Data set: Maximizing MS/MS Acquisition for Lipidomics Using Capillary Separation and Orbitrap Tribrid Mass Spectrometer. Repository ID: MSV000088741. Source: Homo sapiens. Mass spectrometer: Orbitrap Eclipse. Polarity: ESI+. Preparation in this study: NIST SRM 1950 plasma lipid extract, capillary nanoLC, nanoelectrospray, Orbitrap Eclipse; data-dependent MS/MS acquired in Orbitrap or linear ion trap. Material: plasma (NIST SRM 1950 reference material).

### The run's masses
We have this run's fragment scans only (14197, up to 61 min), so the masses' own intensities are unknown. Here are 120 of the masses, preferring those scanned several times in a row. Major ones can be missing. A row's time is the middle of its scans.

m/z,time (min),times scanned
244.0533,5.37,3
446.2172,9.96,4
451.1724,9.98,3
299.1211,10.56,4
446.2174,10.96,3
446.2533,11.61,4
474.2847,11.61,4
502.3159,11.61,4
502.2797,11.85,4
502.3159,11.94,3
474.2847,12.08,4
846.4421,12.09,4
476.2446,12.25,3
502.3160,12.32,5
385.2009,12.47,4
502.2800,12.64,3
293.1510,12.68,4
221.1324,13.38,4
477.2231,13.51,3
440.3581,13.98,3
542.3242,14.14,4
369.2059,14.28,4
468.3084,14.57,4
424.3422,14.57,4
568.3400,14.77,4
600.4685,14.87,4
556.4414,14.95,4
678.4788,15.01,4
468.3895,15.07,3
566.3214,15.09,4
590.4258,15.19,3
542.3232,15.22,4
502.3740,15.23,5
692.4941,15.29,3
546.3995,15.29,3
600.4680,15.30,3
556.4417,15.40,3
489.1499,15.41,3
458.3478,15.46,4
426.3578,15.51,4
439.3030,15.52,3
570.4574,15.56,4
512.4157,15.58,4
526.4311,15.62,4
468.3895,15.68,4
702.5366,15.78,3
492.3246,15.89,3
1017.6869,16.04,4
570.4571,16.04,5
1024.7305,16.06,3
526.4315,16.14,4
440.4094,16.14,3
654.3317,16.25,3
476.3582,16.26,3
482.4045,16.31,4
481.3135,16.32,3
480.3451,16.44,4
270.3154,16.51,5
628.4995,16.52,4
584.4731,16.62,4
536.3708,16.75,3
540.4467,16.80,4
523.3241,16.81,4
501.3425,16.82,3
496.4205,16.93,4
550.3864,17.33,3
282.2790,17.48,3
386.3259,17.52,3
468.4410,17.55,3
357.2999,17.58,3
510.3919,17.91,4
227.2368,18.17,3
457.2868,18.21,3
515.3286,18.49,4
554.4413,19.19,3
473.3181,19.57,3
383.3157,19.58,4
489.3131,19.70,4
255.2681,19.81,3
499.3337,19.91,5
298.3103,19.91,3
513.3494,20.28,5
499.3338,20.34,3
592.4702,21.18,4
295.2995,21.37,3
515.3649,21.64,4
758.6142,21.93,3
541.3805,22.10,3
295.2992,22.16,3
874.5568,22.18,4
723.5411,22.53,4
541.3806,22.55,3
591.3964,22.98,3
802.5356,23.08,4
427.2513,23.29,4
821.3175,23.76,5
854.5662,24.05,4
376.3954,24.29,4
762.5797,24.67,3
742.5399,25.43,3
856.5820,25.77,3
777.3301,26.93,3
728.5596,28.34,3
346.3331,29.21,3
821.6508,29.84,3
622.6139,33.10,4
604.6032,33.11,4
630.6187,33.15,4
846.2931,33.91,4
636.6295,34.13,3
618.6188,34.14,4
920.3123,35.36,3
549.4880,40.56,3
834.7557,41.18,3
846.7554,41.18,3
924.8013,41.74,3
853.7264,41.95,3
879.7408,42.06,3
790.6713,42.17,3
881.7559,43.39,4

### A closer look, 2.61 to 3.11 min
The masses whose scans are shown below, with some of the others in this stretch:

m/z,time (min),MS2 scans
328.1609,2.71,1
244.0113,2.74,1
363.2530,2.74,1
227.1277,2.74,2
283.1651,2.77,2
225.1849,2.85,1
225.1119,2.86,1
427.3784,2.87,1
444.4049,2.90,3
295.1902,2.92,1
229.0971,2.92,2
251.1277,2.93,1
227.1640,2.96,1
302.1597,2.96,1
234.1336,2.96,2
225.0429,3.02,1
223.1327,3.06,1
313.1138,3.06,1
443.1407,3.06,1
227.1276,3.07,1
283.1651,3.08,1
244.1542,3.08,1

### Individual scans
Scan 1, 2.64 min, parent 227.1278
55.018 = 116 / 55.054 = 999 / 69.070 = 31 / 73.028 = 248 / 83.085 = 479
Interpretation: Ion formula C12H19O4+; adduct and structure open. Estimated probability 1.00.
Assigned peaks:
- m/z 55.018 C3H3O+
- m/z 55.054 C4H7+
- m/z 73.028 C3H5O2+
- m/z 83.085 C6H11+

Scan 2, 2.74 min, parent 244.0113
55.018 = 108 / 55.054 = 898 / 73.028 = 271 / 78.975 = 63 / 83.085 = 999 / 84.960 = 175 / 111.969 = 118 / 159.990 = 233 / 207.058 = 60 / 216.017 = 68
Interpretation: Losses from the precursor: C5H8O4 to 111.969. Small ions: 73.028 C3H5O2+, 55.018 C3H3O+.

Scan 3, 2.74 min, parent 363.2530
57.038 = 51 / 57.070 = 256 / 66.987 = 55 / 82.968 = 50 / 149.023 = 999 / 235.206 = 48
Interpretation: C22H35O4+; most likely C22H34O4 as [M+H]+. No structure assigned. Estimated probability 0.86. Class: Benzene and substituted derivatives.
Assigned peaks:
- m/z 57.070 C4H9+
- m/z 149.023 C8H5O3+

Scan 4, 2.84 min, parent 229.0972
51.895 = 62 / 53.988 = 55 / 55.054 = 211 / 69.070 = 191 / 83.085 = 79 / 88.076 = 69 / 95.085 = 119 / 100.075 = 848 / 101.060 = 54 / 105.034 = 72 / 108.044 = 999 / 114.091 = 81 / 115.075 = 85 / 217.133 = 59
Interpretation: Formula only (level 4): ion C13H13N2O2+; adduct uncertain.
Assigned peaks:
- m/z 55.054 C4H7+
- m/z 69.070 C5H9+
- m/z 101.060 C5H9O2+
- m/z 105.034 C7H5O+
- m/z 108.044 C6H6NO+

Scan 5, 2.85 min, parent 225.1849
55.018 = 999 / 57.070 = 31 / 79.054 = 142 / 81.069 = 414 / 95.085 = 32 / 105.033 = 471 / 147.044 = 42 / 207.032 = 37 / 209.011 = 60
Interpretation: Ion formula C14H25O2+; adduct and structure open. Estimated probability 1.00.
Assigned peaks:
- m/z 55.018 C3H3O+
- m/z 79.054 C6H7+
- m/z 81.069 C6H9+

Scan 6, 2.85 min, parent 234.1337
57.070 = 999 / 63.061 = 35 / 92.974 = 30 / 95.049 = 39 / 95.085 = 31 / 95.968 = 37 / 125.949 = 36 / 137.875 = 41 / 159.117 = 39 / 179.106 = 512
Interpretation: Ion formula probably C10H20NO5+. A better scan would help confirm this. Estimated probability 0.83.
Assigned peaks:
- m/z 57.070 C4H9+

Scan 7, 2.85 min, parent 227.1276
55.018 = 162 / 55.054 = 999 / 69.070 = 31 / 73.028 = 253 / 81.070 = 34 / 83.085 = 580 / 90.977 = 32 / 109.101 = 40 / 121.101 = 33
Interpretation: C12H19O4+; most likely C12H18O4 as [M+H]+. No structure assigned. Estimated probability 0.98.
Chance of each structure for C12H18O4 [M+H]+:
- 49% 1,6-Bis(acryloyloxy)hexane, C=CC(=O)OCCCCCCOC(=O)C=C
- 7% (3-methyl-5-prop-2-enoyloxypentyl) prop-2-enoate, C=CC(=O)OCCC(C)CCOC(=O)C=C
- 4% 2-prop-2-enoyloxyhexyl prop-2-enoate, C=CC(=O)OCC(CCCC)OC(=O)C=C
- 4% 5-prop-2-enoyloxyhexyl prop-2-enoate, C=CC(=O)OCCCCC(C)OC(=O)C=C
- 36% none of these
Assigned peaks:
- m/z 55.018 C3H3O+
- m/z 55.054 C4H7+
- m/z 73.028 C3H5O2+
- m/z 83.085 C6H11+
- m/z 109.101 C8H13+

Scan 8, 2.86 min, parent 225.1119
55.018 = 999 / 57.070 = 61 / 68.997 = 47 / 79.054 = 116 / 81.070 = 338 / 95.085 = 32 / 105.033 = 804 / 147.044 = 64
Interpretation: Ion formula C12H17O4+; adduct and structure open. Estimated probability 0.99.
Assigned peaks:
- m/z 55.018 C3H3O+
- m/z 57.070 C4H9+
- m/z 68.997 C3HO2+
- m/z 79.054 C6H7+
- m/z 81.070 C6H9+
- m/z 105.033 C7H5O+
- m/z 147.044 C9H7O2+

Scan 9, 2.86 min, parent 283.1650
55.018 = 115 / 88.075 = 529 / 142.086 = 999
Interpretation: Ion formula probably C14H23N2O4+. Estimated probability 0.74.
Assigned peaks:
- m/z 55.018 C3H3O+
- m/z 88.075 C4H10NO+
- m/z 142.086 C7H12NO2+

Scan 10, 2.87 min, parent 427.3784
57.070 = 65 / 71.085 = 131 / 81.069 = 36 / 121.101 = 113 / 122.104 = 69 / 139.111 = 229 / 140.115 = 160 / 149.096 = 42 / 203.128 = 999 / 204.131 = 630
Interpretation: C26H51O4+; most likely C26H50O4 as [M+H]+. No structure assigned. Estimated probability 0.99. Class: Fatty Acyls.
Assigned peaks:
- m/z 57.070 C4H9+
- m/z 71.085 C5H11+
- m/z 121.101 C9H13+
- m/z 139.111 C9H15O+
- m/z 149.096 C10H13O+
- m/z 203.128 C10H19O4+

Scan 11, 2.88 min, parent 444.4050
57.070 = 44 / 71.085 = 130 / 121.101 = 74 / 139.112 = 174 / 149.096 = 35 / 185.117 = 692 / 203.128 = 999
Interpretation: C26H54NO4+; most likely C26H50O4 as [M+NH4]+. No structure assigned. Estimated probability 0.96. Class: Fatty Acyls.
Chance of each structure for C26H50O4 [M+NH4]+:
- 22% bis (2ethylhexyl) sebacate, CCCCC(CC)COC(=O)CCCCCCCCC(=O)OCC(CC)CCCC
- 8% Dioctyl sebacate, CCCCCCCCOC(=O)CCCCCCCCC(=O)OCCCCCCCC
- 70% none of these
Assigned peaks:
- m/z 57.070 C4H9+
- m/z 71.085 C5H11+
- m/z 121.101 C9H13+
- m/z 139.112 C9H15O+
- m/z 185.117 C10H17O3+
- m/z 203.128 C10H19O4+

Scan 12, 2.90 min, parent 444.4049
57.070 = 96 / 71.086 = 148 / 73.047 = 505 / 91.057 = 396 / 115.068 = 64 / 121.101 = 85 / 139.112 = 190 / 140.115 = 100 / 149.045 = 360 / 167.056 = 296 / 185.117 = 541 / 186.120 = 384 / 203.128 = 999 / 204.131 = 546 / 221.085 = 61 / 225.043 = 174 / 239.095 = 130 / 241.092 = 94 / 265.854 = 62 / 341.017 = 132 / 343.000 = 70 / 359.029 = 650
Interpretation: C26H54NO4+; most likely C26H50O4 as [M+NH4]+. No structure assigned. Much of the strong signal is not assigned to this ion.

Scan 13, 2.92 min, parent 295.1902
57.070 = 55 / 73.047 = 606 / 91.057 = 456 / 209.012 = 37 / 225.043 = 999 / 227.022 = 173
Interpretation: Reads as siloxane background ion. Estimated probability 0.95.

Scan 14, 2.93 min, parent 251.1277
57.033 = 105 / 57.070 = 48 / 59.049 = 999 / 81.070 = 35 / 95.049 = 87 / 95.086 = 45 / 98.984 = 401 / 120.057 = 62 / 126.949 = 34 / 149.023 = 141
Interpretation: C14H19O4+; most likely C14H18O4 as [M+H]+. No structure assigned. Estimated probability 0.94.
Chance of each structure for C14H18O4 [M+H]+:
- 28% Dipropyl phthalate, CCCOC(=O)c1ccccc1C(=O)OCCC
- 6% CC1COC(c2ccc(C3OCC(C)O3)cc2)O1
- 3% ethyl 2-(4-acetylphenoxy)-2-methylpropanoate, CCOC(=O)C(C)(C)Oc1ccc(C(C)=O)cc1
- 3% CC(C)(O)C(=O)c1ccc(C(=O)C(C)(C)O)cc1
- 60% none of these
Assigned peaks:
- m/z 57.033 C3H5O+
- m/z 57.070 C4H9+
- m/z 59.049 C3H7O+
- m/z 95.049 C6H7O+
- m/z 95.086 C7H11+
- m/z 149.023 C8H5O3+

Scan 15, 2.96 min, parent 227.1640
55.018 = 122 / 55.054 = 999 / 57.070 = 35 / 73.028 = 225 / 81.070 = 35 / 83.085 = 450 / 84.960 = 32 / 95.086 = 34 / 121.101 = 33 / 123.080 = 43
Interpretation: Ion formula C13H23O3+; adduct and structure open. Estimated probability 0.99.
Assigned peaks:
- m/z 55.018 C3H3O+
- m/z 55.054 C4H7+
- m/z 73.028 C3H5O2+
- m/z 83.085 C6H11+
- m/z 123.080 C8H11O+

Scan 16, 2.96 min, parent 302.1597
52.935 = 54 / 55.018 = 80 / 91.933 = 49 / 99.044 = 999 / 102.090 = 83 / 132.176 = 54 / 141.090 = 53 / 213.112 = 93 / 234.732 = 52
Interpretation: C14H24NO6+; most likely C14H20O6 as [M+NH4]+. No structure assigned. Estimated probability 0.95.
Assigned peaks:
- m/z 55.018 C3H3O+
- m/z 99.044 C5H7O2+
- m/z 141.090 C8H13O2+
- m/z 213.112 C11H17O4+ (C3H7NO2 lost)

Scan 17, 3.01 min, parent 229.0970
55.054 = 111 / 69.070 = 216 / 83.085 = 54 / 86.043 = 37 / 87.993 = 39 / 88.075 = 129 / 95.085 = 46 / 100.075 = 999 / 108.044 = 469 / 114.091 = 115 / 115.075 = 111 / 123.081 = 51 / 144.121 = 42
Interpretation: Level 4: C13H13N2O2+.
Assigned peaks:
- m/z 55.054 C4H7+
- m/z 69.070 C5H9+
- m/z 108.044 C6H6NO+

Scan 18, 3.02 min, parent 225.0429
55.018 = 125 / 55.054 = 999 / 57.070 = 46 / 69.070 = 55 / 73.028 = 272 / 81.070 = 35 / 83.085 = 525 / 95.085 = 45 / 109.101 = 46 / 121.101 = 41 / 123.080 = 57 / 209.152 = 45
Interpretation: Ranked ion formulas (unconfirmed): C7H13O6S+ 0.71. The first would be C7H12O6S as [M+H]+. Assuming C7H13O6S+: fragment formulas: 95.085 C7H11+, 83.085 C6H11+, 73.028 C3H5O2+, 69.070 C5H9+, 57.070 C4H9+, 55.054 C4H7+, 55.018 C3H3O+.

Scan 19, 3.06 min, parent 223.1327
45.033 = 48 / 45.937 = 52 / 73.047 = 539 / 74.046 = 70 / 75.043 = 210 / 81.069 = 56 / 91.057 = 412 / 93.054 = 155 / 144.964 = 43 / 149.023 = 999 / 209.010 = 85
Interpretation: Small ions: 81.069 C6H9+, 75.043 C3H7O2+.

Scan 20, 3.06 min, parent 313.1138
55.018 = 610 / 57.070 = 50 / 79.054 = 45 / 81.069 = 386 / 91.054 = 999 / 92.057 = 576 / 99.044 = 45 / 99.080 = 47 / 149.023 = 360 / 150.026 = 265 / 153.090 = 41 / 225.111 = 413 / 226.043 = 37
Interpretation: Small ions: 91.054 C7H7+, 81.069 C6H9+, 55.018 C3H3O+. Possible markers: 91.054 (benzyl or tropylium).

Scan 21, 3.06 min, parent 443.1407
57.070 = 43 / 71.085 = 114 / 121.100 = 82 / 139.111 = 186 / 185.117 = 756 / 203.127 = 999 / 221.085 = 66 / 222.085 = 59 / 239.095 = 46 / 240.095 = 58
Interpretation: Small ions: 139.111 C9H15O+, 121.100 C9H13+, 71.085 C5H11+.

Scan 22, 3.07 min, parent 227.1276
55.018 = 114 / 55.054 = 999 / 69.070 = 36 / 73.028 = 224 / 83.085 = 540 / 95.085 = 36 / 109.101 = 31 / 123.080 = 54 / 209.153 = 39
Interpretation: C12H19O4+; most likely C12H18O4 as [M+H]+. No structure assigned. Estimated probability 0.98.
Chance of each structure for C12H18O4 [M+H]+:
- 48% 1,6-Bis(acryloyloxy)hexane, C=CC(=O)OCCCCCCOC(=O)C=C
- 7% (3-methyl-5-prop-2-enoyloxypentyl) prop-2-enoate, C=CC(=O)OCCC(C)CCOC(=O)C=C
- 4% 2-prop-2-enoyloxyhexyl prop-2-enoate, C=CC(=O)OCC(CCCC)OC(=O)C=C
- 4% 5-prop-2-enoyloxyhexyl prop-2-enoate, C=CC(=O)OCCCCC(C)OC(=O)C=C
- 37% none of these
Assigned peaks:
- m/z 55.018 C3H3O+
- m/z 55.054 C4H7+
- m/z 73.028 C3H5O2+
- m/z 83.085 C6H11+
- m/z 123.080 C8H11O+

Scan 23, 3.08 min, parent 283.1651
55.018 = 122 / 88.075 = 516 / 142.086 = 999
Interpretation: Ion formula probably C14H23N2O4+. Estimated probability 0.74.
Assigned peaks:
- m/z 55.018 C3H3O+
- m/z 88.075 C4H10NO+
- m/z 142.086 C7H12NO2+

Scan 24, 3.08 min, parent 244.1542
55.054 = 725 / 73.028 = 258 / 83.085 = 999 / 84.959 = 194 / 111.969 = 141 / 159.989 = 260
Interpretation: Tentatively 1,6-Bis(acryloyloxy)hexane, C=CC(=O)OCCCCCCOC(=O)C=C or a related isomer (C12H18O4, [M+NH4]+). Estimated probability 0.68.
Chance of each structure for C12H18O4 [M+NH4]+:
- 34% 1,6-Bis(acryloyloxy)hexane, C=CC(=O)OCCCCCCOC(=O)C=C
- 4% (3-methyl-5-prop-2-enoyloxypentyl) prop-2-enoate, C=CC(=O)OCCC(C)CCOC(=O)C=C
- 4% 5-prop-2-enoyloxyhexyl prop-2-enoate, C=CC(=O)OCCCCC(C)OC(=O)C=C
- 58% none of these
Assigned peaks:
- m/z 55.054 C4H7+
- m/z 73.028 C3H5O2+
- m/z 83.085 C6H11+

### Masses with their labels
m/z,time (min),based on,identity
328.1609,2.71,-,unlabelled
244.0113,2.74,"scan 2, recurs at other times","unlabelled (perhaps background, or a peak's tail)"
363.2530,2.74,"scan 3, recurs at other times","probably C22H34O4 [M+H]+ (perhaps background, or a peak's tail)"
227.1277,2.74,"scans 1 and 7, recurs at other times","probably C12H18O4 [M+H]+ (perhaps background, or a peak's tail)"
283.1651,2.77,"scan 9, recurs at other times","tentatively C14H23N2O4+ (perhaps background, or a peak's tail)"
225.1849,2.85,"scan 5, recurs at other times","C14H25O2+ (perhaps background, or a peak's tail)"
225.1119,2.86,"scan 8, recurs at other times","C12H17O4+ (perhaps background, or a peak's tail)"
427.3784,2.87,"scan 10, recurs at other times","probably C26H50O4 [M+H]+ (perhaps background, or a peak's tail)"
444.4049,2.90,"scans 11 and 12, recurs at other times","probably C26H50O4 [M+NH4]+ (perhaps background, or a peak's tail)"
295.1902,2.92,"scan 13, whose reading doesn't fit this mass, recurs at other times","unlabelled (perhaps background, or a peak's tail)"
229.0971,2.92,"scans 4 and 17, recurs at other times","C13H13N2O2+ (perhaps background, or a peak's tail)"
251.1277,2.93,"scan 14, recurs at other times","probably C14H18O4 [M+H]+ (perhaps background, or a peak's tail)"
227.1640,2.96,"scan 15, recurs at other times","C13H23O3+ (perhaps background, or a peak's tail)"
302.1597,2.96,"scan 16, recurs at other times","probably C14H20O6 [M+NH4]+ (perhaps background, or a peak's tail)"
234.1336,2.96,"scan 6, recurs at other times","tentatively C10H20NO5+ (perhaps background, or a peak's tail)"
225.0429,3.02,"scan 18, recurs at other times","unlabelled (perhaps background, or a peak's tail)"
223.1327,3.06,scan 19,unlabelled
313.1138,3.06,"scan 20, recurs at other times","unlabelled (perhaps background, or a peak's tail)"
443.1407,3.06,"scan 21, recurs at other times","unlabelled (perhaps background, or a peak's tail)"
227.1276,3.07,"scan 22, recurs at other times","probably C12H18O4 [M+H]+ (perhaps background, or a peak's tail)"
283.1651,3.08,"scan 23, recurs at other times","tentatively C14H23N2O4+ (perhaps background, or a peak's tail)"
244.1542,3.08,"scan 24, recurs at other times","tentatively 1,6-Bis(acryloyloxy)hexane or an isomer, C12H18O4 [M+NH4]+, usually a lab contaminant (perhaps background, or a peak's tail)"